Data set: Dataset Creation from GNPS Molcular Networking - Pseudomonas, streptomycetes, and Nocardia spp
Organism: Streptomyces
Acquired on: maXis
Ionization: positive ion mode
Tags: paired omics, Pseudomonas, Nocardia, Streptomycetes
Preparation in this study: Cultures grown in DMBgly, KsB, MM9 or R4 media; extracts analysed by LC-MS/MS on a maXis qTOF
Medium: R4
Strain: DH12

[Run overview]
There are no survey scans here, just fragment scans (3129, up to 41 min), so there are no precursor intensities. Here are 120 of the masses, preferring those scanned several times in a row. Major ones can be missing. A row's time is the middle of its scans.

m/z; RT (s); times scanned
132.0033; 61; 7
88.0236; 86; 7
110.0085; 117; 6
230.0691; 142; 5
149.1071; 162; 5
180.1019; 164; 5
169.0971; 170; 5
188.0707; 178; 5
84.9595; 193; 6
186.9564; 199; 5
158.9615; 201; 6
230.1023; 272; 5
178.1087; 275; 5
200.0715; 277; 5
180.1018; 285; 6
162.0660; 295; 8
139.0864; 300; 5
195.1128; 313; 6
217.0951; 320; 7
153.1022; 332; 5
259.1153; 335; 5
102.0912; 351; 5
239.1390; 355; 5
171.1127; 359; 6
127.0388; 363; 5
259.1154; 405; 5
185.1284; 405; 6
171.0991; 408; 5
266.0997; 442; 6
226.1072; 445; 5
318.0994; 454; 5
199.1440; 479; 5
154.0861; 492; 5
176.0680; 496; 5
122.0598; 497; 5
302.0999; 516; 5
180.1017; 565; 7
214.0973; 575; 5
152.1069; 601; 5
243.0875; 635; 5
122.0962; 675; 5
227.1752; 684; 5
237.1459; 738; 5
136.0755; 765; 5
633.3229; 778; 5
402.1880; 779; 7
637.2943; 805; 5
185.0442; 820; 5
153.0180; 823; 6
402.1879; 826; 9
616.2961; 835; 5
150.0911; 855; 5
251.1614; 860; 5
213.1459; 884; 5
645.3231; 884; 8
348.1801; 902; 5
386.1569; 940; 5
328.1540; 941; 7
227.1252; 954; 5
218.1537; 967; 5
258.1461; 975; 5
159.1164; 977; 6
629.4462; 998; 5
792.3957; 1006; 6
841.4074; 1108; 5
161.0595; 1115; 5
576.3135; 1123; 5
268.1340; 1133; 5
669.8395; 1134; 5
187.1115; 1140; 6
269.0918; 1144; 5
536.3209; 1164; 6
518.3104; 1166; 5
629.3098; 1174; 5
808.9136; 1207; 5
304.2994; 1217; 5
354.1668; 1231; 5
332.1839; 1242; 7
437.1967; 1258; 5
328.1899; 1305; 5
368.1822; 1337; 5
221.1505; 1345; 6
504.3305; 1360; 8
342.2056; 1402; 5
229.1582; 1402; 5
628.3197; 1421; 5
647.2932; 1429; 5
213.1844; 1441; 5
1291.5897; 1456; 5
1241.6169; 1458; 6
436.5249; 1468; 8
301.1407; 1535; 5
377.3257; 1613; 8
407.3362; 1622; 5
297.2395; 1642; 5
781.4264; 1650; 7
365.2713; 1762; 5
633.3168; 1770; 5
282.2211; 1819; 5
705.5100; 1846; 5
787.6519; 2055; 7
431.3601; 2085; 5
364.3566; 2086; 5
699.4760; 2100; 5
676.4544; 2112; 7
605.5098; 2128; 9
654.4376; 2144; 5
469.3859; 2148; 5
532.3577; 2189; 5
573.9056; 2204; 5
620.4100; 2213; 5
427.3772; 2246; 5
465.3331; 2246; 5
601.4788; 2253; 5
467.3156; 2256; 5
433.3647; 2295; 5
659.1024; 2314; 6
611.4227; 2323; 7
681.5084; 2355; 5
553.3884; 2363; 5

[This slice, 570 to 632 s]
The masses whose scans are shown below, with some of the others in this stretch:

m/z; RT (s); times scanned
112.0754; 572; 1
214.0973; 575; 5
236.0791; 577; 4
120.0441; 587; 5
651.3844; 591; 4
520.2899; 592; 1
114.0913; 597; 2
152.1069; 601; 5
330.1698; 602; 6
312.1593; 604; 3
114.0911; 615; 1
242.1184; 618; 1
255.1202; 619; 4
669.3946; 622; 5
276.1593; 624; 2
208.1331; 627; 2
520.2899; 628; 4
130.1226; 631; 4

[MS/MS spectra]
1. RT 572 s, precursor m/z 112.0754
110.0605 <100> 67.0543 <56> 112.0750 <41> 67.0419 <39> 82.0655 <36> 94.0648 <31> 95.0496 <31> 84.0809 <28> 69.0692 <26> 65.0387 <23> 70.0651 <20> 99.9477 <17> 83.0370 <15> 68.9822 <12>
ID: Ion formula C6H10NO+; adduct and structure open.

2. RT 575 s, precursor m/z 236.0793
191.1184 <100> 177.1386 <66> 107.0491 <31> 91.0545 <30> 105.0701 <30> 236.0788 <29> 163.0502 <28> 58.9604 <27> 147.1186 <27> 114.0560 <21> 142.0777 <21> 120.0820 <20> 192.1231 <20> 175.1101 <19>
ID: Ion formula C12H11N3NaO+; adduct and structure open. Another ion of the same compound would help confirm this. Some main peaks are unassigned, so the spectrum may be mixed.

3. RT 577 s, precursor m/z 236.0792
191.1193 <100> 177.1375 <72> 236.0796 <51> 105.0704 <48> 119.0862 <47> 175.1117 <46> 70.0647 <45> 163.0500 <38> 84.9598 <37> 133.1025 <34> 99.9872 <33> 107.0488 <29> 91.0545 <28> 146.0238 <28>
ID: Ion formula C12H11N3NaO+; adduct and structure open. Another ion of the same compound would help confirm this.

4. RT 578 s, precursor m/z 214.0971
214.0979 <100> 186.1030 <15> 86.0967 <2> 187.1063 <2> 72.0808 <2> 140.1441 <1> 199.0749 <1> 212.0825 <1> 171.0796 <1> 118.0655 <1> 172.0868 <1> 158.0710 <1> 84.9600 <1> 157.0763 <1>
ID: Ion C12H12N3O+, likely [M+H]+ of C12H11N3O; structure open.

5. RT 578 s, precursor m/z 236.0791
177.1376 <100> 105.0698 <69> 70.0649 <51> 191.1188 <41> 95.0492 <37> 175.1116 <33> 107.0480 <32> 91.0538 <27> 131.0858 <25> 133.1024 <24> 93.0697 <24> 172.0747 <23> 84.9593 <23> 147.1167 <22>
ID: Appears at about the same time as scan 4, and together they fit one molecule, C12H11N3O, as [M+H]+ there and [M+Na]+ here. That would make the ion C12H11N3NaO+.

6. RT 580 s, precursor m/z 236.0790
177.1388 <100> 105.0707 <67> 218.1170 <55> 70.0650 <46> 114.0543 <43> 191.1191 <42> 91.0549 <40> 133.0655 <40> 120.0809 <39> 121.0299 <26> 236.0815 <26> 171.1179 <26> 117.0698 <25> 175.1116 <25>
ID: Comes out with scan 4, and the two masses fit one molecule, C12H11N3O, as [M+H]+ there and [M+Na]+ here. The ion is then C12H11N3NaO+.

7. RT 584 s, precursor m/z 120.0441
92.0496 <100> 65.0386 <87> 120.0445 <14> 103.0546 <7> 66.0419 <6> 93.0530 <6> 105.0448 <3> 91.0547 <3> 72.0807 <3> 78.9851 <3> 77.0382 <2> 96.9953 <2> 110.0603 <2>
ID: Peaks explained: 92.0496 C6H6N+, 65.0386 C5H5+. [M+H-H2O]+ of C7H7NO2; probably 2-Aminobenzoic acid, Nc1ccccc1C(=O)O or a near isomer.
Possible structures for C7H7NO2 [M+H-H2O]+ (probability):
- 2-Aminobenzoic acid, Nc1ccccc1C(=O)O (0.47)
- other (0.53)

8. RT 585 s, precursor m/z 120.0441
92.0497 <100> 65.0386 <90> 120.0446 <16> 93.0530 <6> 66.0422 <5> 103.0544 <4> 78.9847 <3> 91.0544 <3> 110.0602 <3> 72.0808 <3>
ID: [M+H-H2O]+ of C7H7NO2; probably 2-Aminobenzoic acid, Nc1ccccc1C(=O)O or a near isomer.
Possible structures for C7H7NO2 [M+H-H2O]+ (probability):
- 2-Aminobenzoic acid, Nc1ccccc1C(=O)O (0.47)
- other (0.53)

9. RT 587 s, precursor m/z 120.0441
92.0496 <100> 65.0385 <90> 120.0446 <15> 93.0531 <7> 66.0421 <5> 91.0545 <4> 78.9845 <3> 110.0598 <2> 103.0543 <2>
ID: [M+H-H2O]+ of C7H7NO2; probably 2-Aminobenzoic acid, Nc1ccccc1C(=O)O or a near isomer.
Possible structures for C7H7NO2 [M+H-H2O]+ (probability):
- 2-Aminobenzoic acid, Nc1ccccc1C(=O)O (0.47)
- other (0.53)

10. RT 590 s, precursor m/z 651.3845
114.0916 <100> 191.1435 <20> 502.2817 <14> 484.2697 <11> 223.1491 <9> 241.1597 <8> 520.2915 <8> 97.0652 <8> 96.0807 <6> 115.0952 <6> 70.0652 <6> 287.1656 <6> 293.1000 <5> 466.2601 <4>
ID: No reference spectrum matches. No confident formula. Small ions: 114.0916 C6H12NO+, 97.0652 C6H9O+, 96.0807 C6H10N+, 70.0652 C4H8N+.

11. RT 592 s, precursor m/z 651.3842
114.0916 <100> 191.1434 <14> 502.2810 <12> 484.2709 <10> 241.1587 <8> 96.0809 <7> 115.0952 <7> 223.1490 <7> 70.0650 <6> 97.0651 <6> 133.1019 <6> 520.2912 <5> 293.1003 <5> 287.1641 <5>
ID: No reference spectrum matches. No confident formula. Small ions: 133.1019 C10H13+, 114.0916 C6H12NO+, 97.0651 C6H9O+, 96.0809 C6H10N+, 70.0650 C4H8N+.

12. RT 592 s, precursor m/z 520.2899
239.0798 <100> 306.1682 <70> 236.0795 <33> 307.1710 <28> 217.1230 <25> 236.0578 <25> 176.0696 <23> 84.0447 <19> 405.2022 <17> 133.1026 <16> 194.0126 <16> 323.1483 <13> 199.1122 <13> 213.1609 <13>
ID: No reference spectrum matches. No confident formula. Small ions: 84.0447 C4H6NO+. Possible markers: 84.0447 (glutamate or glutamine fragment).

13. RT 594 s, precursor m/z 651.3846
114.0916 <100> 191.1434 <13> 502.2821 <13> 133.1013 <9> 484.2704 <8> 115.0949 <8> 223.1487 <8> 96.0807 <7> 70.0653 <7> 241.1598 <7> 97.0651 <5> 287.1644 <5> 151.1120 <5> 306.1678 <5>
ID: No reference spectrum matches. No confident formula. Small ions: 133.1013 C10H13+, 114.0916 C6H12NO+, 97.0651 C6H9O+, 96.0807 C6H10N+, 70.0653 C4H8N+.

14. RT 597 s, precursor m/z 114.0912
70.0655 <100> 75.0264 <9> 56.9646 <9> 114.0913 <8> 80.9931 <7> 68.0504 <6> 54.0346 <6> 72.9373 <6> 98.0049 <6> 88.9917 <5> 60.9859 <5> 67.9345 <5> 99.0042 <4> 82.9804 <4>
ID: Ion C6H12NO+, likely [M+H]+ of C6H11NO; structure open.

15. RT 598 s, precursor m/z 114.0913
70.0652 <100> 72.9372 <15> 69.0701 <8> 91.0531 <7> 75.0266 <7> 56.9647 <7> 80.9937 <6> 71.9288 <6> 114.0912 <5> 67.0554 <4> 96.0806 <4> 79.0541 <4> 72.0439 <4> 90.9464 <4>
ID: Ion C6H12NO+, likely [M+H]+ of C6H11NO; structure open.
Possible structures for C6H11NO [M+H]+ (probability):
- 2,4,5-trimethyl-2,5-dihydro-1,3-oxazole, CC1=NC(C)OC1C (0.25)
- other (0.75)

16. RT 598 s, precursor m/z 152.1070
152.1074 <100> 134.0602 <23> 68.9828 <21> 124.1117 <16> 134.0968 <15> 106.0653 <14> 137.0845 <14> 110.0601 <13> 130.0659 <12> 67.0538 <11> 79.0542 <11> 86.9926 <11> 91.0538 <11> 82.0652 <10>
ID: Ion C9H14NO+, likely [M+H]+ of C9H13NO; structure open.

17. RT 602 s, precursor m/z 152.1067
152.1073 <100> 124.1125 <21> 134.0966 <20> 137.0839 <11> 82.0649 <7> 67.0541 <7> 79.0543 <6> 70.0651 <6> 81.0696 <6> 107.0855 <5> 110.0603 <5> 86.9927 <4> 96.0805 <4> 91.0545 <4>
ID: Assigned ions: 134.0966 C9H12N+, 124.1125 C8H14N+. Ion formula C9H14NO+; adduct and structure open.

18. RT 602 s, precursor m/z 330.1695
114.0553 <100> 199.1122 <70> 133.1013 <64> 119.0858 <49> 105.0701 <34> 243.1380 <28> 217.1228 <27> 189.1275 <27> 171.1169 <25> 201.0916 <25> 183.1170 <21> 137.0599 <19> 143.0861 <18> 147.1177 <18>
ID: Assigned ions: 199.1122 C14H15O+, 133.1013 C10H13+, 119.0858 C9H11+, 114.0553 C5H8NO2+. Ion formula C19H24NO4+; adduct and structure open.

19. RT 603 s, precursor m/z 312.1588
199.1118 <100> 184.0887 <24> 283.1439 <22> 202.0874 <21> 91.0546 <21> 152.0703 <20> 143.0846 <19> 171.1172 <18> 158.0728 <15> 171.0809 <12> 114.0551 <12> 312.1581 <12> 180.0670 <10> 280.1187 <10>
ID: Peaks explained: 202.0874 C12H12NO2+, 199.1118 C14H15O+, 152.0703 C8H10NO2+, 91.0546 C7H7+. Ion formula C19H22NO3+; adduct and structure open.

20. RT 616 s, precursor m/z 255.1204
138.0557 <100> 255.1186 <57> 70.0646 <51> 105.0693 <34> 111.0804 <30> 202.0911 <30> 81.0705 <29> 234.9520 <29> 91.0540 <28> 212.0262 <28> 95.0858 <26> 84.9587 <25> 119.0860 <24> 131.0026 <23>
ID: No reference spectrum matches. No confident formula. Small ions: 111.0804 C7H11O+, 95.0858 C7H11+, 91.0540 C7H7+, 81.0705 C6H9+, 70.0646 C4H8N+. Possible markers: 91.0540 (benzyl or tropylium), 70.0646 (proline immonium).

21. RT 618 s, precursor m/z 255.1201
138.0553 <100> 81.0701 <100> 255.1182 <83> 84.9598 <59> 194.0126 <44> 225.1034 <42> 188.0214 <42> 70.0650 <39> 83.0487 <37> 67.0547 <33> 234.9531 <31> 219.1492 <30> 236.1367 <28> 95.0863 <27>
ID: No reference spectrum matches. No confident formula. Small ions: 95.0863 C7H11+, 81.0701 C6H9+, 70.0650 C4H8N+, 67.0547 C5H7+. Possible markers: 70.0650 (proline immonium).

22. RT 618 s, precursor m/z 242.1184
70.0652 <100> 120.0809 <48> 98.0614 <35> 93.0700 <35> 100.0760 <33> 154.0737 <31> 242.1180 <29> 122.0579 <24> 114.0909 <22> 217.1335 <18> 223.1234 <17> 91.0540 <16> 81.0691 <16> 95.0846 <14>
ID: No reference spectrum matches. No confident formula. Small ions: 120.0809 C8H10N+, 93.0700 C7H9+, 91.0540 C7H7+, 70.0652 C4H8N+. Possible markers: 120.0809 (phenylalanine immonium), 91.0540 (benzyl or tropylium), 70.0652 (proline immonium).

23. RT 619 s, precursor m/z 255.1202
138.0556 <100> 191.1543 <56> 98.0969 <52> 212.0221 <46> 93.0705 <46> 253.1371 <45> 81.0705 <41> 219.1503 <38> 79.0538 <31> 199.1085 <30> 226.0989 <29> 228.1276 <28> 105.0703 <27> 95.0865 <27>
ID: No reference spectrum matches. No confident formula. Small ions: 105.0703 C8H9+, 98.0969 C6H12N+, 93.0705 C7H9+, 81.0705 C6H9+, 79.0538 C6H7+.

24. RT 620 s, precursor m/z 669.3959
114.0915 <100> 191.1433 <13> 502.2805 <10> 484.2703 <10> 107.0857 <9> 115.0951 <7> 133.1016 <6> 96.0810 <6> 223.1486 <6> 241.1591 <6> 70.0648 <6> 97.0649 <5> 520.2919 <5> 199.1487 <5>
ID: Tentative composition C34H57N2O11+.

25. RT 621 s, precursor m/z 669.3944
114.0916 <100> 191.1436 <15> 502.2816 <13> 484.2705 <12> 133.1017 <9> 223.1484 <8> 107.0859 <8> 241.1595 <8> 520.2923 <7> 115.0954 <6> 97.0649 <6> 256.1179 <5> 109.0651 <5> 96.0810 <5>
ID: Tentative composition C34H57N2O11+.

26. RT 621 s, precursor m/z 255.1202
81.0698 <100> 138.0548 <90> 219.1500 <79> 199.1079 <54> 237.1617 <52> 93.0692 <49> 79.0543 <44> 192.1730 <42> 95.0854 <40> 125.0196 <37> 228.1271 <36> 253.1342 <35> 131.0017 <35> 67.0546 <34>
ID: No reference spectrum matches. No confident formula. Small ions: 95.0854 C7H11+, 81.0698 C6H9+, 79.0543 C6H7+, 67.0546 C5H7+.

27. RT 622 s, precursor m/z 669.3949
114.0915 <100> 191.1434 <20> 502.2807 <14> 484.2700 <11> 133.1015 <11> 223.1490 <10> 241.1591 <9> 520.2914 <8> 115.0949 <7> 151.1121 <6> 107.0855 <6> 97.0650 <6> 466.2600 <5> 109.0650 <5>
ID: Fragments: 520.2914 C28H42NO8+, 241.1591 C17H21O+, 223.1490 C17H19+, 191.1434 C13H19O+, 133.1015 C10H13+, 114.0915 C6H12NO+. Tentative composition C34H57N2O11+.

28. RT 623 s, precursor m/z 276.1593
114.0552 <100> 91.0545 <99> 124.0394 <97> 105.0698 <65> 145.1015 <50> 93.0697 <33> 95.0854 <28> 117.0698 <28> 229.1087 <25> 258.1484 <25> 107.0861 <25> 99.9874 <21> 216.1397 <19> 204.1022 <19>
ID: Ion formula C16H22NO3+; adduct and structure open.

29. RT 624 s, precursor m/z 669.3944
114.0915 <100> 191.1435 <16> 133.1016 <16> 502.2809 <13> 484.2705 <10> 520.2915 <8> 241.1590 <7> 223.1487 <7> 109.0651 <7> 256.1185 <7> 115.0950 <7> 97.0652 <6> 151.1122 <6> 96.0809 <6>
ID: Fragment formulas: 520.2915 C28H42NO8+, 241.1590 C17H21O+, 223.1487 C17H19+, 191.1435 C13H19O+, 133.1016 C10H13+, 114.0915 C6H12NO+. Tentative composition C34H57N2O11+.

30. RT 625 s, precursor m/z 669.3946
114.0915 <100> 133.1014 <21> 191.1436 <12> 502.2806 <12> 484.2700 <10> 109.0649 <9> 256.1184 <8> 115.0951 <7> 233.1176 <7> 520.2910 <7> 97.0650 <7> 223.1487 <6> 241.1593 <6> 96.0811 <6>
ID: Assigned ions: 191.1436 C13H19O+, 133.1014 C10H13+, 114.0915 C6H12NO+, 109.0649 C7H9O+. Tentative composition C34H57N2O11+.

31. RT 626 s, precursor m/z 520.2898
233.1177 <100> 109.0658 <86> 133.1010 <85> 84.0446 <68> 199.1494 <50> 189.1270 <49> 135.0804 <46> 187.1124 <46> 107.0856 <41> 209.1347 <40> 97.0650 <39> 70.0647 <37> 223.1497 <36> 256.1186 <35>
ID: Fragment formulas: 233.1177 C14H17O3+, 199.1494 C15H19+, 189.1270 C13H17O+, 135.0804 C9H11O+, 133.1010 C10H13+, 109.0658 C7H9O+. Tentative composition C28H42NO8+.

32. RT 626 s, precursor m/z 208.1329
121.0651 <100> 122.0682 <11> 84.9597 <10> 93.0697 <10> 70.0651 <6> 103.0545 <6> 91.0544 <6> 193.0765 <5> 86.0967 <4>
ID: Ion formula C12H18NO2+; adduct and structure open.

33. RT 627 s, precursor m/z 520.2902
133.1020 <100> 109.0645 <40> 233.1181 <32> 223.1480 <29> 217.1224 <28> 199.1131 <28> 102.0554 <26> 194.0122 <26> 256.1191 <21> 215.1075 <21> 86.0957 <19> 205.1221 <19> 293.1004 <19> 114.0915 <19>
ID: Tentative composition C28H42NO8+. This scan alone may not settle the call.

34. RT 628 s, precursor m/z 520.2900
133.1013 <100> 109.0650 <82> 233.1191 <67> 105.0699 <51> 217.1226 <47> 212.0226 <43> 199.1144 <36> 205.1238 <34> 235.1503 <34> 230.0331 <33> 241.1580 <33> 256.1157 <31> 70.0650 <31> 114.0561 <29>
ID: Tentative composition C28H42NO8+.

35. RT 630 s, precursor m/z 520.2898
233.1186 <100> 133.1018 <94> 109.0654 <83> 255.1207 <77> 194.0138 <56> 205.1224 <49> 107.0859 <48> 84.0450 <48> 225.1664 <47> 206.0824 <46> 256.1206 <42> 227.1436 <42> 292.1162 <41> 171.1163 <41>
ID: Assigned ions: 233.1186 C14H17O3+, 205.1224 C13H17O2+, 133.1018 C10H13+, 109.0654 C7H9O+. Tentative composition C28H42NO8+.

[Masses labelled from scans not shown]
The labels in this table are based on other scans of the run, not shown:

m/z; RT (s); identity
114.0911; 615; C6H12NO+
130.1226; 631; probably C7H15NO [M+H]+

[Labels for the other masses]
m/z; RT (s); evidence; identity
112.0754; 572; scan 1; C6H10NO+
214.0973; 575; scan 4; probably C12H11N3O [M+H]+
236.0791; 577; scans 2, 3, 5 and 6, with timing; probably [M+Na]+ of the molecule that gives 214.0973 (C12H11N3O)
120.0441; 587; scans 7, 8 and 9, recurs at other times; likely 2-Aminobenzoic acid or an isomer, C7H7NO2 [M+H-H2O]+ (perhaps background, or a peak's tail)
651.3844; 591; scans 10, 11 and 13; no label
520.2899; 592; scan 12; no label
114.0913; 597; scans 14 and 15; probably C6H11NO [M+H]+
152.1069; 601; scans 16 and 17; probably C9H13NO [M+H]+
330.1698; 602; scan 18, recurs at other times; C19H24NO4+ (perhaps background, or a peak's tail)
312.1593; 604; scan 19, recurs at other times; C19H22NO3+ (perhaps background, or a peak's tail)
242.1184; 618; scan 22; no label
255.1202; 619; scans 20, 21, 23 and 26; no label
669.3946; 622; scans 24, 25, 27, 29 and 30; tentatively C34H57N2O11+
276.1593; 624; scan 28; C16H22NO3+
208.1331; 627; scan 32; C12H18NO2+
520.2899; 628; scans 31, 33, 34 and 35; tentatively C28H42NO8+

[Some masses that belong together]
- At 575 s, 2 masses probably come from one molecule, C12H11N3O: 214.0973 [M+H]+ and 236.0791 [M+Na]+.